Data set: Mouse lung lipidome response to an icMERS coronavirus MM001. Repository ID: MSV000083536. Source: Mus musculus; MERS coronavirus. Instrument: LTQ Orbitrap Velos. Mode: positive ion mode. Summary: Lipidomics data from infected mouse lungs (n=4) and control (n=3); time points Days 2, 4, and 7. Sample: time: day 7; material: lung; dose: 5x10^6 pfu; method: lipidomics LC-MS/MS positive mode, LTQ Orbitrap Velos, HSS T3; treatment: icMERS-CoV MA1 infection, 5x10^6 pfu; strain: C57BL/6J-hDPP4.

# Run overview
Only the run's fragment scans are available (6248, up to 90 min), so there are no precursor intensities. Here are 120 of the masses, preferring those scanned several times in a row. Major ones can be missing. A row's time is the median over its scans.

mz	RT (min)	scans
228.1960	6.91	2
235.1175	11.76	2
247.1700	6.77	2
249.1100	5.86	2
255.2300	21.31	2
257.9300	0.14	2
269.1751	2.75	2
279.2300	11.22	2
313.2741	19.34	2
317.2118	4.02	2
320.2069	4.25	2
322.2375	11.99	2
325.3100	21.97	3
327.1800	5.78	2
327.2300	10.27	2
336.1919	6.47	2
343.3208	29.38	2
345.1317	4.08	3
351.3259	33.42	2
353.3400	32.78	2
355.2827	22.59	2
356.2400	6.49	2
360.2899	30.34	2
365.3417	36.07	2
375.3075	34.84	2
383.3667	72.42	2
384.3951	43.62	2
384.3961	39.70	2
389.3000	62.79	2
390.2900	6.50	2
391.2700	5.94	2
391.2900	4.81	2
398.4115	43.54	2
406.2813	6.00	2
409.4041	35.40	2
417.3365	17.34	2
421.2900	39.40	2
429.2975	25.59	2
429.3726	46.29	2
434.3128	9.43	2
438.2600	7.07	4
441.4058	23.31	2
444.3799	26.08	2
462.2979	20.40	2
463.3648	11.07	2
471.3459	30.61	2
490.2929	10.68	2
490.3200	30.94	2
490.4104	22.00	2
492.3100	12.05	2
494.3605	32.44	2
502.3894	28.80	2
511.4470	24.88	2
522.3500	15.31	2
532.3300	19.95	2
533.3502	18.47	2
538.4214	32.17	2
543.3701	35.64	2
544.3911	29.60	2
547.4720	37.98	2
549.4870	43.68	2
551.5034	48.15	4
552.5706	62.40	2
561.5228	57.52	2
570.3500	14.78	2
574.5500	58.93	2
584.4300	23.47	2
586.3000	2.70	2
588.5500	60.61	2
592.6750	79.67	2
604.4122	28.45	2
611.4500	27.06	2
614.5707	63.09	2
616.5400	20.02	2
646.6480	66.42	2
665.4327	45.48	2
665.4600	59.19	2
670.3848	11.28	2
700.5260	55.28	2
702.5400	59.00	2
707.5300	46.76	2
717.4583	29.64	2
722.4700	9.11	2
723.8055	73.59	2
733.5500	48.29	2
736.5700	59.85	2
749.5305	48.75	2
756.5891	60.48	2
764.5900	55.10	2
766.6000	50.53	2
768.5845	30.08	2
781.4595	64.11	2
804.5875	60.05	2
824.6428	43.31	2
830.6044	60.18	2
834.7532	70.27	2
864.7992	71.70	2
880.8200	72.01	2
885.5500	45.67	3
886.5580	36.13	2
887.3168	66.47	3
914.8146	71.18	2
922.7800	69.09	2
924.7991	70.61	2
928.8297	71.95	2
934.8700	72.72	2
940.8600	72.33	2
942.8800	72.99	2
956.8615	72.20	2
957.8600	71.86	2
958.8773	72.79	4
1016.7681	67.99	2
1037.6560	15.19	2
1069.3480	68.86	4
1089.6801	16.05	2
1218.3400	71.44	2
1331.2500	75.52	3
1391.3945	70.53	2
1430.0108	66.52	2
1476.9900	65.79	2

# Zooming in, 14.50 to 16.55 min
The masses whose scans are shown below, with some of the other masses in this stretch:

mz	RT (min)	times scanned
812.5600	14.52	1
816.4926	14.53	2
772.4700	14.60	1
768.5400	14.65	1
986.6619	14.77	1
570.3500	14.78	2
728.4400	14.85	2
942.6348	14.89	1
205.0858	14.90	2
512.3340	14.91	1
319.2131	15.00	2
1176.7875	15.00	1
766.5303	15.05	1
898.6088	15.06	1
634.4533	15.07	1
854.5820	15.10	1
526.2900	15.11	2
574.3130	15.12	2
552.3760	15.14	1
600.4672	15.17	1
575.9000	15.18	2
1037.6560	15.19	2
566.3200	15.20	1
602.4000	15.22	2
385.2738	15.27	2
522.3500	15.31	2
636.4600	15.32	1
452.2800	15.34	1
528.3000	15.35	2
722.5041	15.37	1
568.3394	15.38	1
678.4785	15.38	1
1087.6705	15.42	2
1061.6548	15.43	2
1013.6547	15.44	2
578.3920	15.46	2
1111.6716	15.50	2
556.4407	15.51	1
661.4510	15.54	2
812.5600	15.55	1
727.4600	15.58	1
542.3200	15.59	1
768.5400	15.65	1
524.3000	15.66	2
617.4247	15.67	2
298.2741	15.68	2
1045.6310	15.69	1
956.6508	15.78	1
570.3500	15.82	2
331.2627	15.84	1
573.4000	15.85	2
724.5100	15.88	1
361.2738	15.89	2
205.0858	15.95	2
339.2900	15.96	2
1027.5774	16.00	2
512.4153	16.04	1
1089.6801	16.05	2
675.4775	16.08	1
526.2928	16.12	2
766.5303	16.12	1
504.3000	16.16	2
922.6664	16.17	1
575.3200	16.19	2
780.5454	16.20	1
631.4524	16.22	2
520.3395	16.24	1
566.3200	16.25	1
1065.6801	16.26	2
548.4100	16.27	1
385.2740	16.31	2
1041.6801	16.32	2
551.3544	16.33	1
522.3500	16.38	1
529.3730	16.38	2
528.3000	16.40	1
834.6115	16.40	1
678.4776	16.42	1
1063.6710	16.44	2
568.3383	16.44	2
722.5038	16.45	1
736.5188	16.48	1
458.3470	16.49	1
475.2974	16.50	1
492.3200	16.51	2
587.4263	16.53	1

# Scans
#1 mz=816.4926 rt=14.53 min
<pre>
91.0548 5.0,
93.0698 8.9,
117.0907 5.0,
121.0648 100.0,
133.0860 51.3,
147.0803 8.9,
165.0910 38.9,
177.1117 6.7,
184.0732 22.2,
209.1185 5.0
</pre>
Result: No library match. No confident formula. Low-mass fragments fit 93.0698 C7H9+, 91.0548 C7H7+.

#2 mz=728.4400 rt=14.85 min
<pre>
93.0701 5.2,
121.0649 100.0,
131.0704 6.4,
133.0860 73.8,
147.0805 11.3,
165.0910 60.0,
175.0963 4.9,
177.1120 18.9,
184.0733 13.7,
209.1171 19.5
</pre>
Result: Tentatively OCCOCCOCCOCCOCCOCCOCCOCCOCCOCCOCCOCCOCCOCCOc1ccccc1 (C34H62O15, [M+NH4]+).
Structure candidates for C34H62O15 [M+NH4]+, most likely first:
- OCCOCCOCCOCCOCCOCCOCCOCCOCCOCCOCCOCCOCCOCCOc1ccccc1 0.53
- other 0.47
Fragment ions:
- 93.0701: C7H9+
- 121.0649: C8H9O+
- 131.0704: C6H11O3+
- 133.0860: C6H13O3+
- 147.0805: C10H11O+
- 165.0910: C10H13O2+
- 175.0963: C8H15O4+
- 177.1120: C8H17O4+
- 209.1171: C12H17O3+

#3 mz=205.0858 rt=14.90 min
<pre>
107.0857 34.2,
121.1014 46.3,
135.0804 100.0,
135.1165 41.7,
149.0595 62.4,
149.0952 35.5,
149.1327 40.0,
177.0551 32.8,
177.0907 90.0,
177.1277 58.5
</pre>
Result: Best ion formula, uncertain: C12H13O3+.
Fragment ions:
- 107.0857: C8H11+ (loss of C4H2O3)
- 121.1014: C9H13+ (loss of C3O3)
- 135.0804: C9H11O+ (loss of C3H2O2)
- 149.0595: C9H9O2+ (loss of C3H4O)
- 149.0952: C10H13O+ (loss of C2O2)
- 177.0551: C10H9O3+ (loss of C2H4)
- 177.0907: C11H13O2+ (loss of CO)

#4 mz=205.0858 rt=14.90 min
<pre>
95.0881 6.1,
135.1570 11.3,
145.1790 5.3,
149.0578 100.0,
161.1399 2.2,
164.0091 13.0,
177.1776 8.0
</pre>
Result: Best ion formula, uncertain: C12H13O3+. This scan alone may not settle the call. Some main peaks are unassigned, so the spectrum may be mixed.

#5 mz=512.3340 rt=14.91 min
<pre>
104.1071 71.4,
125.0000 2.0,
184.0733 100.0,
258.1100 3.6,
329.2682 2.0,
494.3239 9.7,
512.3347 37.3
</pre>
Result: Tentatively the lipid LPC 16:0;O (C24H50NO8P, [M+H]+).
Fragment ions:
- 104.1071: C5H14NO+
- 184.0733: C5H15NO4P+
- 494.3239: C24H49NO7P+ (loss of H2O)
- 512.3347: precursor

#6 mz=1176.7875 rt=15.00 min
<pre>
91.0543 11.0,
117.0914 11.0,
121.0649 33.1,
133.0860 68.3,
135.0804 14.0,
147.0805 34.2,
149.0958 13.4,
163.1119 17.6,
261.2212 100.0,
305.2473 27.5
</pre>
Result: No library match. No confident formula. Low-mass fragments fit 91.0543 C7H7+.

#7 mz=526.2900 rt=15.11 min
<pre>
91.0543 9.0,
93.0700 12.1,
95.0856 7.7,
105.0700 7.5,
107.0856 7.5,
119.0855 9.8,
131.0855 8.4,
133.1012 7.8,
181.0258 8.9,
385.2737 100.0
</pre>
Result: LPE 22:6, C27H44NO7P, [M+H]+; lysophosphatidylethanolamine by its class-specific fragments.
Fragment ions:
- 91.0543: C7H7+
- 93.0700: C7H9+
- 95.0856: C7H11+
- 105.0700: C8H9+
- 107.0856: C8H11+
- 119.0855: C9H11+
- 131.0855: C10H11+
- 133.1012: C10H13+
- 181.0258: C5H10O5P+
- 385.2737: C25H37O3+

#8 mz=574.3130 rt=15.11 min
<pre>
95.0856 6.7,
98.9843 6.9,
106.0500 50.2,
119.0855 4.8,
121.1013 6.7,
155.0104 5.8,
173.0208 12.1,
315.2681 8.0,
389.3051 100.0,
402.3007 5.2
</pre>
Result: Tentatively the lipid LPS 22:4 (C28H48NO9P, [M+H]+).
Fragment ions:
- 95.0856: C7H11+
- 98.9843: H4O4P+
- 106.0500: C3H8NO3+
- 119.0855: C9H11+
- 121.1013: C9H13+
- 155.0104: C3H8O5P+
- 173.0208: C3H10O6P+
- 315.2681: C22H35O+
- 389.3051: C25H41O3+
- 402.3007: C25H40NO3+

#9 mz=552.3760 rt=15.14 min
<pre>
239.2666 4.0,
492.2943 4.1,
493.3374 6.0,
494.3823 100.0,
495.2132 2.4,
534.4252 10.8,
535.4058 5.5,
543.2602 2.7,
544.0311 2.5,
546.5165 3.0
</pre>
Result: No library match. Candidate ion formulas, none certain: C27H54NO10+ 0.08.

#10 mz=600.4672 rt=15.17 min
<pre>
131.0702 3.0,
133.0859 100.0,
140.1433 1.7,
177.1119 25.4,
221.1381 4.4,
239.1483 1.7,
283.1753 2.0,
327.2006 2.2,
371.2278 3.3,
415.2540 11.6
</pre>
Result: [M+NH4]+ of C30H62O10; probably Polidocanol, CCCCCCCCCCCCOCCOCCOCCOCCOCCOCCOCCOCCOCCO or a near isomer. Class: Organooxygen compounds.
Fragment ions:
- 133.0859: C6H13O3+
- 177.1119: C8H17O4+
- 221.1381: C10H21O5+
- 415.2540: C18H39O10+

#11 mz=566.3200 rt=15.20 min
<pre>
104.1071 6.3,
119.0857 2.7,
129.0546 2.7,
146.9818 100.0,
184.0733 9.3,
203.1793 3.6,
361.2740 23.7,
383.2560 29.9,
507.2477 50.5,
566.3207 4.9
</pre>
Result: Likely the lipid LPC 20:4 (C28H50NO7P, [M+Na]+).
Fragment ions:
- 104.1071: C5H14NO+
- 146.9818: C2H5NaO4P+
- 507.2477: C25H41NaO7P+ (loss of C3H9N)
- 566.3207: precursor

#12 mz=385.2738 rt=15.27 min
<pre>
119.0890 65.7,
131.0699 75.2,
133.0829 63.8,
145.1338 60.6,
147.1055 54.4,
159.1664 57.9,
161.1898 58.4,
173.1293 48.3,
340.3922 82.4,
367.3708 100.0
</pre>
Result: Ion formula C25H37O3+; adduct and structure open. This scan alone may not settle the call. Some main peaks are unassigned, so the spectrum may be mixed.

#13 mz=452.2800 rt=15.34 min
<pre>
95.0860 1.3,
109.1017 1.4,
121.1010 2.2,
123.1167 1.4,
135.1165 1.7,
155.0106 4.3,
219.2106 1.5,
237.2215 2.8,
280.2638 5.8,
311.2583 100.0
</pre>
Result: Ion formula C21H43NO7P+; adduct and structure open. Class: Glycerophospholipids.
Fragment ions:
- 155.0106: C3H8O5P+
- 280.2638: C18H34NO+
- 311.2583: C19H35O3+

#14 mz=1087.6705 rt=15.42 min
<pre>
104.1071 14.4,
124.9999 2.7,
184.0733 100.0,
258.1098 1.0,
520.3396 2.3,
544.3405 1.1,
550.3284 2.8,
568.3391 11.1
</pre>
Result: Best ion formula, uncertain: C56H101N2O14P2+.
Fragment ions:
- 104.1071: C5H14NO+
- 184.0733: C5H15NO4P+

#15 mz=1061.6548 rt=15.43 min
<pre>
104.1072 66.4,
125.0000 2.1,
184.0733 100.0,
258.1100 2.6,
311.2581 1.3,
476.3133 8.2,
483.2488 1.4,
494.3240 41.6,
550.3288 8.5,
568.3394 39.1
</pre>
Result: Likely the lipid LPC 18:2 (C26H50NO7P, [2M+Na]+). This ion alone may not settle the call.
Fragment ions:
- 104.1072: C5H14NO+

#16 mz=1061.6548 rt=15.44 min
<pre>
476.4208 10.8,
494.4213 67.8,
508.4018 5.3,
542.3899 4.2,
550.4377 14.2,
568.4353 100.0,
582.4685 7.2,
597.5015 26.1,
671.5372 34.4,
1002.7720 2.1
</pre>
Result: Ion formula C52H100N2NaO14P2+; adduct and structure open. Class: Glycerophospholipids. This ion alone may not settle the call.

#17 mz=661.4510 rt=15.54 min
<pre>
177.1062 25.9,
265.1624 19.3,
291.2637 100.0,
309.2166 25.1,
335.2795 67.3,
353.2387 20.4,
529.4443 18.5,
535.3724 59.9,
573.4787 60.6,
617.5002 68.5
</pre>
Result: Best ion formula, uncertain: C35H65O11+. This scan alone may not settle the call. Some main peaks are unassigned, so the spectrum may be mixed.

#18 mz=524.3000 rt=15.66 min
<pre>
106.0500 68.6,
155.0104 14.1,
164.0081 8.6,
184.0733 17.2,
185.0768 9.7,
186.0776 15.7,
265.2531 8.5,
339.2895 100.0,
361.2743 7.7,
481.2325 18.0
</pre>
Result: Ion C24H47NO9P+, likely [M+H]+ of C24H46NO9P; structure open. Class: Glycerophospholipids.
Fragment ions:
- 106.0500: C3H8NO3+
- 155.0104: C3H8O5P+
- 184.0733: C5H15NO4P+
- 186.0776: C8H12NO4+
- 265.2531: C18H33O+
- 339.2895: C21H39O3+
- 361.2743: C23H37O3+

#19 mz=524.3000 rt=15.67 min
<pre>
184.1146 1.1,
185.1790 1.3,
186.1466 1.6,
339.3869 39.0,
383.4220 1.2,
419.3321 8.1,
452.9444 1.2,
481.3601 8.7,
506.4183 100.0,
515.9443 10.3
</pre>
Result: Ion formula C24H47NO9P+; adduct and structure open. This scan alone may not settle the call. Some main peaks are unassigned, so the spectrum may be mixed.

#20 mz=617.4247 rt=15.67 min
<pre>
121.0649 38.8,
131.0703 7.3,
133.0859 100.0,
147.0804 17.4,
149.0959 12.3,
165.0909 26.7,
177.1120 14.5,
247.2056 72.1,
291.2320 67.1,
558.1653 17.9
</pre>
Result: C33H60O10, [M+H]+: Nonoxynol-9 or an isomer (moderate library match). CCCCCCCCCc1ccc(OCCOCCOCCOCCOCCOCCOCCOCCOCCO)cc1. Compound class: Phenol ethers.
Fragment ions:
- 121.0649: C8H9O+
- 133.0859: C6H13O3+
- 147.0804: C10H11O+
- 149.0959: C10H13O+
- 165.0909: C10H13O2+
- 177.1120: C8H17O4+
- 247.2056: C17H27O+
- 291.2320: C19H31O2+

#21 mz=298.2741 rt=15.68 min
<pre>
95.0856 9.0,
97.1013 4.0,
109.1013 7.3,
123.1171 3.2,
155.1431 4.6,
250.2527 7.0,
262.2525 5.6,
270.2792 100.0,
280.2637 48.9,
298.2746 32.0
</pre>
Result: Ion formula C18H36NO2+; adduct and structure open.
Fragment ions:
- 95.0856: C7H11+
- 109.1013: C8H13+
- 155.1431: C10H19O+
- 250.2527: C17H32N+ (loss of CH4O2)
- 262.2525: C18H32N+ (loss of 2 H2O)
- 270.2792: C17H36NO+ (loss of CO)
- 280.2637: C18H34NO+ (loss of H2O)
- 298.2746: precursor

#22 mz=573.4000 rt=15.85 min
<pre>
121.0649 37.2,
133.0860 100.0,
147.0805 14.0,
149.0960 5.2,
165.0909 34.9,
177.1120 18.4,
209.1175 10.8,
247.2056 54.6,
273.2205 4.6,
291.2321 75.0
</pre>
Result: Tentatively CCCCCCCCCc1ccc(OCCOCCOCCOCCOCCOCCOCCOCCO)cc1 (C31H56O9, [M+H]+). Class: Phenol ethers.
Structure candidates for C31H56O9 [M+H]+, most likely first:
- CCCCCCCCCc1ccc(OCCOCCOCCOCCOCCOCCOCCOCCO)cc1 0.54
- CCCCCCC(C)(C)c1ccc(OCCOCCOCCOCCOCCOCCOCCOCCO)cc1 0.03
- CCC(C)CCC(CC)c1ccc(OCCOCCOCCOCCOCCOCCOCCOCCO)cc1 0.03
- other 0.40
Fragment ions:
- 121.0649: C8H9O+
- 147.0805: C10H11O+
- 149.0960: C10H13O+
- 165.0909: C10H13O2+
- 209.1175: C12H17O3+
- 247.2056: C17H27O+
- 273.2205: C19H29O+
- 291.2321: C19H31O2+

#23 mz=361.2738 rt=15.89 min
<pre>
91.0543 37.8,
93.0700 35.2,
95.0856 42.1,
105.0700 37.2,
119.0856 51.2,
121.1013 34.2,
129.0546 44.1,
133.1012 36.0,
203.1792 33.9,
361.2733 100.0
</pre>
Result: Ion formula C23H37O3+; adduct and structure open.
Fragment ions:
- 91.0543: C7H7+
- 93.0700: C7H9+
- 95.0856: C7H11+
- 105.0700: C8H9+
- 119.0856: C9H11+
- 121.1013: C9H13+
- 129.0546: C6H9O3+
- 133.1012: C10H13+
- 203.1792: C15H23+
- 361.2733: precursor

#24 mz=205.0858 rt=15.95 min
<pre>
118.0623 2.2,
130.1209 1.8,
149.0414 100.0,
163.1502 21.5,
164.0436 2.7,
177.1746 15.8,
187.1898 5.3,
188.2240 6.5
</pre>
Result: Best ion formula, uncertain: C12H13O3+. This scan alone may not settle the call. Some main peaks are unassigned, so the spectrum may be mixed.

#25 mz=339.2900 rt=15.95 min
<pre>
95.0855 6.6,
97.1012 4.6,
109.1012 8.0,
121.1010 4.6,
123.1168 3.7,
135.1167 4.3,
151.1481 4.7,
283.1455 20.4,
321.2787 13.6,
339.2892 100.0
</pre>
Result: Ion formula C21H39O3+; adduct and structure open.
Fragment ions:
- 95.0855: C7H11+
- 97.1012: C7H13+
- 109.1012: C8H13+
- 121.1010: C9H13+
- 123.1168: C9H15+
- 135.1167: C10H15+
- 151.1481: C11H19+
- 321.2787: C21H37O2+ (loss of H2O)
- 339.2892: precursor

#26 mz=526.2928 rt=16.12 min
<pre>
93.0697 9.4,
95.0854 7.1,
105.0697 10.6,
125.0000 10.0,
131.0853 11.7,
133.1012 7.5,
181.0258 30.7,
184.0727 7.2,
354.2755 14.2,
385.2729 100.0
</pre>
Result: Ion formula C27H45NO7P+; adduct and structure open.
Fragment ions:
- 93.0697: C7H9+
- 95.0854: C7H11+
- 105.0697: C8H9+
- 125.0000: C2H6O4P+
- 131.0853: C10H11+
- 133.1012: C10H13+
- 181.0258: C5H10O5P+
- 184.0727: C5H15NO4P+
- 385.2729: C25H37O3+

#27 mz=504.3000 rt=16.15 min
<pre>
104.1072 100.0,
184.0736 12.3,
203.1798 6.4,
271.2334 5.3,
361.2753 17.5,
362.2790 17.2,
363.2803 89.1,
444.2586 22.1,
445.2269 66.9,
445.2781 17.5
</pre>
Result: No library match. No confident formula. Losses from the precursor: C3H9N to 445.2269, C2H8NO4P to 363.2803. Low-mass fragments fit 104.1072 C5H14NO+.

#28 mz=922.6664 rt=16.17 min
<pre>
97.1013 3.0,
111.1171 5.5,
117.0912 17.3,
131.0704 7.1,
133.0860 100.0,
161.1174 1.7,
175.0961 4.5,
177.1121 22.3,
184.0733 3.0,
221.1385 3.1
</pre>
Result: Best ion formula, uncertain: C45H96NO17+.
Structure candidates for C45H92O17 [M+NH4]+, most likely first:
- CCCCCCCCCCCCCOCCOCCOCCOCCOCCOCCOCCOCCOCCOCCOCCOCCOCCOCCOCCOCCO 0.25
- CC(C)CCCCCCCCCCOCCOCCOCCOCCOCCOCCOCCOCCOCCOCCOCCOCCOCCOCCOCCOCCO 0.06
- other 0.69
Fragment ions:
- 111.1171: C8H15+
- 117.0912: C6H13O2+
- 131.0704: C6H11O3+
- 133.0860: C6H13O3+
- 175.0961: C8H15O4+
- 177.1121: C8H17O4+

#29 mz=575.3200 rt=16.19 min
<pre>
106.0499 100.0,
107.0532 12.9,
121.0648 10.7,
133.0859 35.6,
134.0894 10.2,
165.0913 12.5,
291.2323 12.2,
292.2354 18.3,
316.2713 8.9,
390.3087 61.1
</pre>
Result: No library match. No confident formula. Low-mass fragments fit 106.0499 C3H8NO3+.

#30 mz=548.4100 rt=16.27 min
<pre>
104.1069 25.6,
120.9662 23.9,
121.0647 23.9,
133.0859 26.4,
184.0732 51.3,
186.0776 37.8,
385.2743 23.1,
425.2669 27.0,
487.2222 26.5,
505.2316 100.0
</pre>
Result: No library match. No confident formula. Low-mass fragments fit 104.1069 C5H14NO+.

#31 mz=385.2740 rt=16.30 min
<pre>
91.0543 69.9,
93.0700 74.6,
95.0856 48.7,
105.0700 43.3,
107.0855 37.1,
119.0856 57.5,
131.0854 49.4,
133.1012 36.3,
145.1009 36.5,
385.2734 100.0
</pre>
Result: Ion formula C25H37O3+; adduct and structure open.
Fragment ions:
- 91.0543: C7H7+
- 93.0700: C7H9+
- 95.0856: C7H11+
- 105.0700: C8H9+
- 107.0855: C8H11+
- 119.0856: C9H11+
- 131.0854: C10H11+
- 133.1012: C10H13+
- 145.1009: C11H13+
- 385.2734: precursor

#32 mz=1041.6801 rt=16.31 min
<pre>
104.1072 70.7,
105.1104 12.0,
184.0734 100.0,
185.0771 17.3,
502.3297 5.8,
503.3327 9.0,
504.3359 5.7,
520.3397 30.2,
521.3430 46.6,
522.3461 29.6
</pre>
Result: Best ion formula, uncertain: C52H101N2O14P2+. What was isolated is the M+2 isotope of that ion.

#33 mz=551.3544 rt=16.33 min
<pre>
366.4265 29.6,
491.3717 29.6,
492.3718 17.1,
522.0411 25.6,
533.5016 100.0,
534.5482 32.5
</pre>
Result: Ion formula C29H52NaO8+; adduct and structure open. This ion alone may not settle the call.

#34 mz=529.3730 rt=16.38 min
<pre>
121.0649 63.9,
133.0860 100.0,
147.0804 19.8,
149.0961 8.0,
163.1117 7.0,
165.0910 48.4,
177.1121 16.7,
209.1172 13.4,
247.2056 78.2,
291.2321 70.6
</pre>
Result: [M+H]+ of C29H52O8; a weak lead is CCCCCCCCCc1ccc(OCCOCCOCCOCCOCCOCCOCCO)cc1 or something close to it.
Structure candidates for C29H52O8 [M+H]+, most likely first:
- CCCCCCCCCc1ccc(OCCOCCOCCOCCOCCOCCOCCO)cc1 0.38
- CCCCCCC(C)(C)c1ccc(OCCOCCOCCOCCOCCOCCOCCO)cc1 0.07
- CCCCCCCCCc1ccccc1OCCOCCOCCOCCOCCOCCOCCO 0.05
- other 0.50
Fragment ions:
- 121.0649: C8H9O+
- 147.0804: C10H11O+
- 149.0961: C10H13O+
- 163.1117: C11H15O+
- 165.0910: C10H13O2+
- 209.1172: C12H17O3+
- 247.2056: C17H27O+
- 291.2321: C19H31O2+

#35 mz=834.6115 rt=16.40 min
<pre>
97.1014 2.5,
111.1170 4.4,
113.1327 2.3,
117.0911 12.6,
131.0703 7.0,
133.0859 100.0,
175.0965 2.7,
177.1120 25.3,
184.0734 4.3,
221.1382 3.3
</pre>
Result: Ion C41H88NO15+, likely [M+NH4]+ of C41H84O15; structure open.
Fragment ions:
- 111.1170: C8H15+
- 117.0911: C6H13O2+
- 131.0703: C6H11O3+
- 133.0859: C6H13O3+
- 177.1120: C8H17O4+

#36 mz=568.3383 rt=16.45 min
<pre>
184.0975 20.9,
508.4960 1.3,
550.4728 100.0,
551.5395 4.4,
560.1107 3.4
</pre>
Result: Ion formula C30H51NO7P+; adduct and structure open. This scan alone may not settle the call.

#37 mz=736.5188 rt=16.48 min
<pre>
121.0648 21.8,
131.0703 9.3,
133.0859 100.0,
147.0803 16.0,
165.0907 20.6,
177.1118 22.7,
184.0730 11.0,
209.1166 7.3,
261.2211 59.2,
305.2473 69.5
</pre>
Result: Ion C38H74NO12+, likely [M+NH4]+ of C38H70O12; structure open.
Structure candidates for C38H70O12 [M+NH4]+, most likely first:
- CCCCCCCCCCc1ccc(OCCOCCOCCOCCOCCOCCOCCOCCOCCOCCOCCO)cc1 (in silico) 0.21
- other 0.79
Fragment ions:
- 121.0648: C8H9O+
- 131.0703: C6H11O3+
- 133.0859: C6H13O3+
- 147.0803: C10H11O+
- 165.0907: C10H13O2+
- 177.1118: C8H17O4+
- 209.1166: C12H17O3+
- 261.2211: C18H29O+
- 305.2473: C20H33O2+

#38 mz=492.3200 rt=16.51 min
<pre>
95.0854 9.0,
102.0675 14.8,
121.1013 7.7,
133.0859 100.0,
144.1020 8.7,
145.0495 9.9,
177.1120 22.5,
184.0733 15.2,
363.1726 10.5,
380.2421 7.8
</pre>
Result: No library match. No confident formula. Low-mass fragments fit 121.1013 C9H13+, 95.0854 C7H11+.

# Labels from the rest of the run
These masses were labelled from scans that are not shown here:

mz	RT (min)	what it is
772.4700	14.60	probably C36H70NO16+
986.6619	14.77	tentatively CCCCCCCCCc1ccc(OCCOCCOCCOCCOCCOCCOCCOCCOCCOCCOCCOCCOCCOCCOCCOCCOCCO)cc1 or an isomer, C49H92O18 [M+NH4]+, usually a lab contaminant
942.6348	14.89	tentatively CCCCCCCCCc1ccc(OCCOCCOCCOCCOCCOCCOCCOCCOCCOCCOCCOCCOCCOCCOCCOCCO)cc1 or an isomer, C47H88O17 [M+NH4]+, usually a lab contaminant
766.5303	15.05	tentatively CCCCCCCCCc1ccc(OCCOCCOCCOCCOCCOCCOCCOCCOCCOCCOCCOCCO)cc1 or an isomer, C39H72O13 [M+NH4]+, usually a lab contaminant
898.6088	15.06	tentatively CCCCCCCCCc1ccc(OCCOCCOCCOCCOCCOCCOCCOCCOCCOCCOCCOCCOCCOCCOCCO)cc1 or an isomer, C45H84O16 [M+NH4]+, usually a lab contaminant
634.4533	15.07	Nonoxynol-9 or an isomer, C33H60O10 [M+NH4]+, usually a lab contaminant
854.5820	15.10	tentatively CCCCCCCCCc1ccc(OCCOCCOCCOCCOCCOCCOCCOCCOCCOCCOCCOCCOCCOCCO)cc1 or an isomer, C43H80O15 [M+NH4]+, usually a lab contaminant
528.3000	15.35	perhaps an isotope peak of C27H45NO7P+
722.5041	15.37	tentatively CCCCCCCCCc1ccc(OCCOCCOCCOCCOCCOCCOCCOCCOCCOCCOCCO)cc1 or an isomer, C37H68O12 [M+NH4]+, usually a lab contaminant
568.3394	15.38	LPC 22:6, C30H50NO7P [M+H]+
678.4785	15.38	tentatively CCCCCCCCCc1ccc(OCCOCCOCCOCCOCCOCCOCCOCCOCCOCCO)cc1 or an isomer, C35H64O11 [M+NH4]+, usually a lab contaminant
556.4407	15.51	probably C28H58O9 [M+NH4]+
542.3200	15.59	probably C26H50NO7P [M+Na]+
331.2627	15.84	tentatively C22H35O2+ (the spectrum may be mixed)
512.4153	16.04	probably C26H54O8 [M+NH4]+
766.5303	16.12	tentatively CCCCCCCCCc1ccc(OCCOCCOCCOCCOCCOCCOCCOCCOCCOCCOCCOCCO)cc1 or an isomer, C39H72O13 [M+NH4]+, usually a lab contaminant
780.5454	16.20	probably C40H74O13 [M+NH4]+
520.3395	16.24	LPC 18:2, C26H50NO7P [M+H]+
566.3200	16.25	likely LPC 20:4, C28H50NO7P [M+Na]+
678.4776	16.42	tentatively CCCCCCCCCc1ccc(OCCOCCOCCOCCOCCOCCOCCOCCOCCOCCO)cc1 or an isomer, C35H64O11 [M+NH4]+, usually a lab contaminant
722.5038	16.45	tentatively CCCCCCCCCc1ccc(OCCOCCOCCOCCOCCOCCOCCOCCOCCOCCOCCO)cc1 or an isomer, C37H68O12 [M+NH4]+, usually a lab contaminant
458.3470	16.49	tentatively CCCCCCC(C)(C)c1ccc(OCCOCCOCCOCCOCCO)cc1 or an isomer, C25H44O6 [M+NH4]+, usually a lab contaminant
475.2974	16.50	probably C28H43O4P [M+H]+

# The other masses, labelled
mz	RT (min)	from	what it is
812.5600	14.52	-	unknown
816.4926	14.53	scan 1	unknown
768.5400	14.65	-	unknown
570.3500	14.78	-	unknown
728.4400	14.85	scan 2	tentatively OCCOCCOCCOCCOCCOCCOCCOCCOCCOCCOCCOCCOCCOCCOc1ccccc1, C34H62O15 [M+NH4]+, usually a lab contaminant
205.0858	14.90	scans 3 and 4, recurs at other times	tentatively C12H13O3+ (perhaps background, or a peak's tail)
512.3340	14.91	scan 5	tentatively LPC 16:0;O, C24H50NO8P [M+H]+
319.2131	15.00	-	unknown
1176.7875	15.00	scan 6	unknown
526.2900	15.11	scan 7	LPE 22:6, C27H44NO7P [M+H]+
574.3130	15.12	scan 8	tentatively LPS 22:4, C28H48NO9P [M+H]+
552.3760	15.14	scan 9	unknown
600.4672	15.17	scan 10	likely Polidocanol or an isomer, C30H62O10 [M+NH4]+, usually a lab contaminant
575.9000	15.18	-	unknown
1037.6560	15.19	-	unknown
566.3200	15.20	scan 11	likely LPC 20:4, C28H50NO7P [M+Na]+
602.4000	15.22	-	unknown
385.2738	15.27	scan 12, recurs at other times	probably C25H37O3+ (the spectrum may be mixed) (perhaps background, or a peak's tail)
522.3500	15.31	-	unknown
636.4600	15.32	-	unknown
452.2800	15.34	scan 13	C21H43NO7P+
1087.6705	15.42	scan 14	tentatively C56H101N2O14P2+
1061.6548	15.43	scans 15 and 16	likely LPC 18:2, C26H50NO7P [2M+Na]+
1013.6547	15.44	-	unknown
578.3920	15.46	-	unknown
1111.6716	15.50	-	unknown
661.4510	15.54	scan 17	tentatively C35H65O11+ (the spectrum may be mixed)
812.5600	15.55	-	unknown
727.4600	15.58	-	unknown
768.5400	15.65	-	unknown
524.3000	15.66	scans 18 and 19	probably C24H46NO9P [M+H]+
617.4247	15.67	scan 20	tentatively Nonoxynol-9 or an isomer, C33H60O10 [M+H]+, usually a lab contaminant
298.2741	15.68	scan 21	C18H36NO2+
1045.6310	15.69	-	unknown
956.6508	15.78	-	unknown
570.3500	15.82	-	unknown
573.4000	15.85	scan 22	tentatively CCCCCCCCCc1ccc(OCCOCCOCCOCCOCCOCCOCCOCCO)cc1, C31H56O9 [M+H]+, usually a lab contaminant
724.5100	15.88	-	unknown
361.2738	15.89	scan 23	C23H37O3+
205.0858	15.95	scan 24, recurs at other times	tentatively C12H13O3+ (the spectrum may be mixed) (perhaps background, or a peak's tail)
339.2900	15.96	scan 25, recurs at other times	C21H39O3+ (perhaps background, or a peak's tail)
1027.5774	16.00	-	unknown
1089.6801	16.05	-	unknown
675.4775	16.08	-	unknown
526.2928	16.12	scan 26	C27H45NO7P+
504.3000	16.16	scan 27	unknown
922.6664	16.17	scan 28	tentatively C45H96NO17+
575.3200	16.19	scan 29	unknown
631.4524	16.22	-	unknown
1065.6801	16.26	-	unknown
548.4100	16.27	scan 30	unknown
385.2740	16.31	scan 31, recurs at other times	C25H37O3+ (perhaps background, or a peak's tail)
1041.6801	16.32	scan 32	perhaps an isotope peak of C52H101N2O14P2+
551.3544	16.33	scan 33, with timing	probably [M+Na]+ of the molecule that gives 529.3730 (tentatively CCCCCCCCCc1ccc(OCCOCCOCCOCCOCCOCCOCCO)cc1 or an isomer), usually a lab contaminant
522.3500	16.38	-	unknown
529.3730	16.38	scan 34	tentatively CCCCCCCCCc1ccc(OCCOCCOCCOCCOCCOCCOCCO)cc1 or an isomer, C29H52O8 [M+H]+, usually a lab contaminant
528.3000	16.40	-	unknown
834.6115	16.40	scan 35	probably C41H84O15 [M+NH4]+
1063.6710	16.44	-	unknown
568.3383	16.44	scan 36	probably C30H51NO7P+
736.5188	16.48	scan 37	probably C38H70O12 [M+NH4]+
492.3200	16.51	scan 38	unknown
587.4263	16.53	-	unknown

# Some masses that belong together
- At 16.38 min, 2 masses probably come from one molecule, tentatively CCCCCCCCCc1ccc(OCCOCCOCCOCCOCCOCCOCCO)cc1 or an isomer (C29H52O8), usually a lab contaminant: 529.3730 [M+H]+ and 551.3544 [M+Na]+.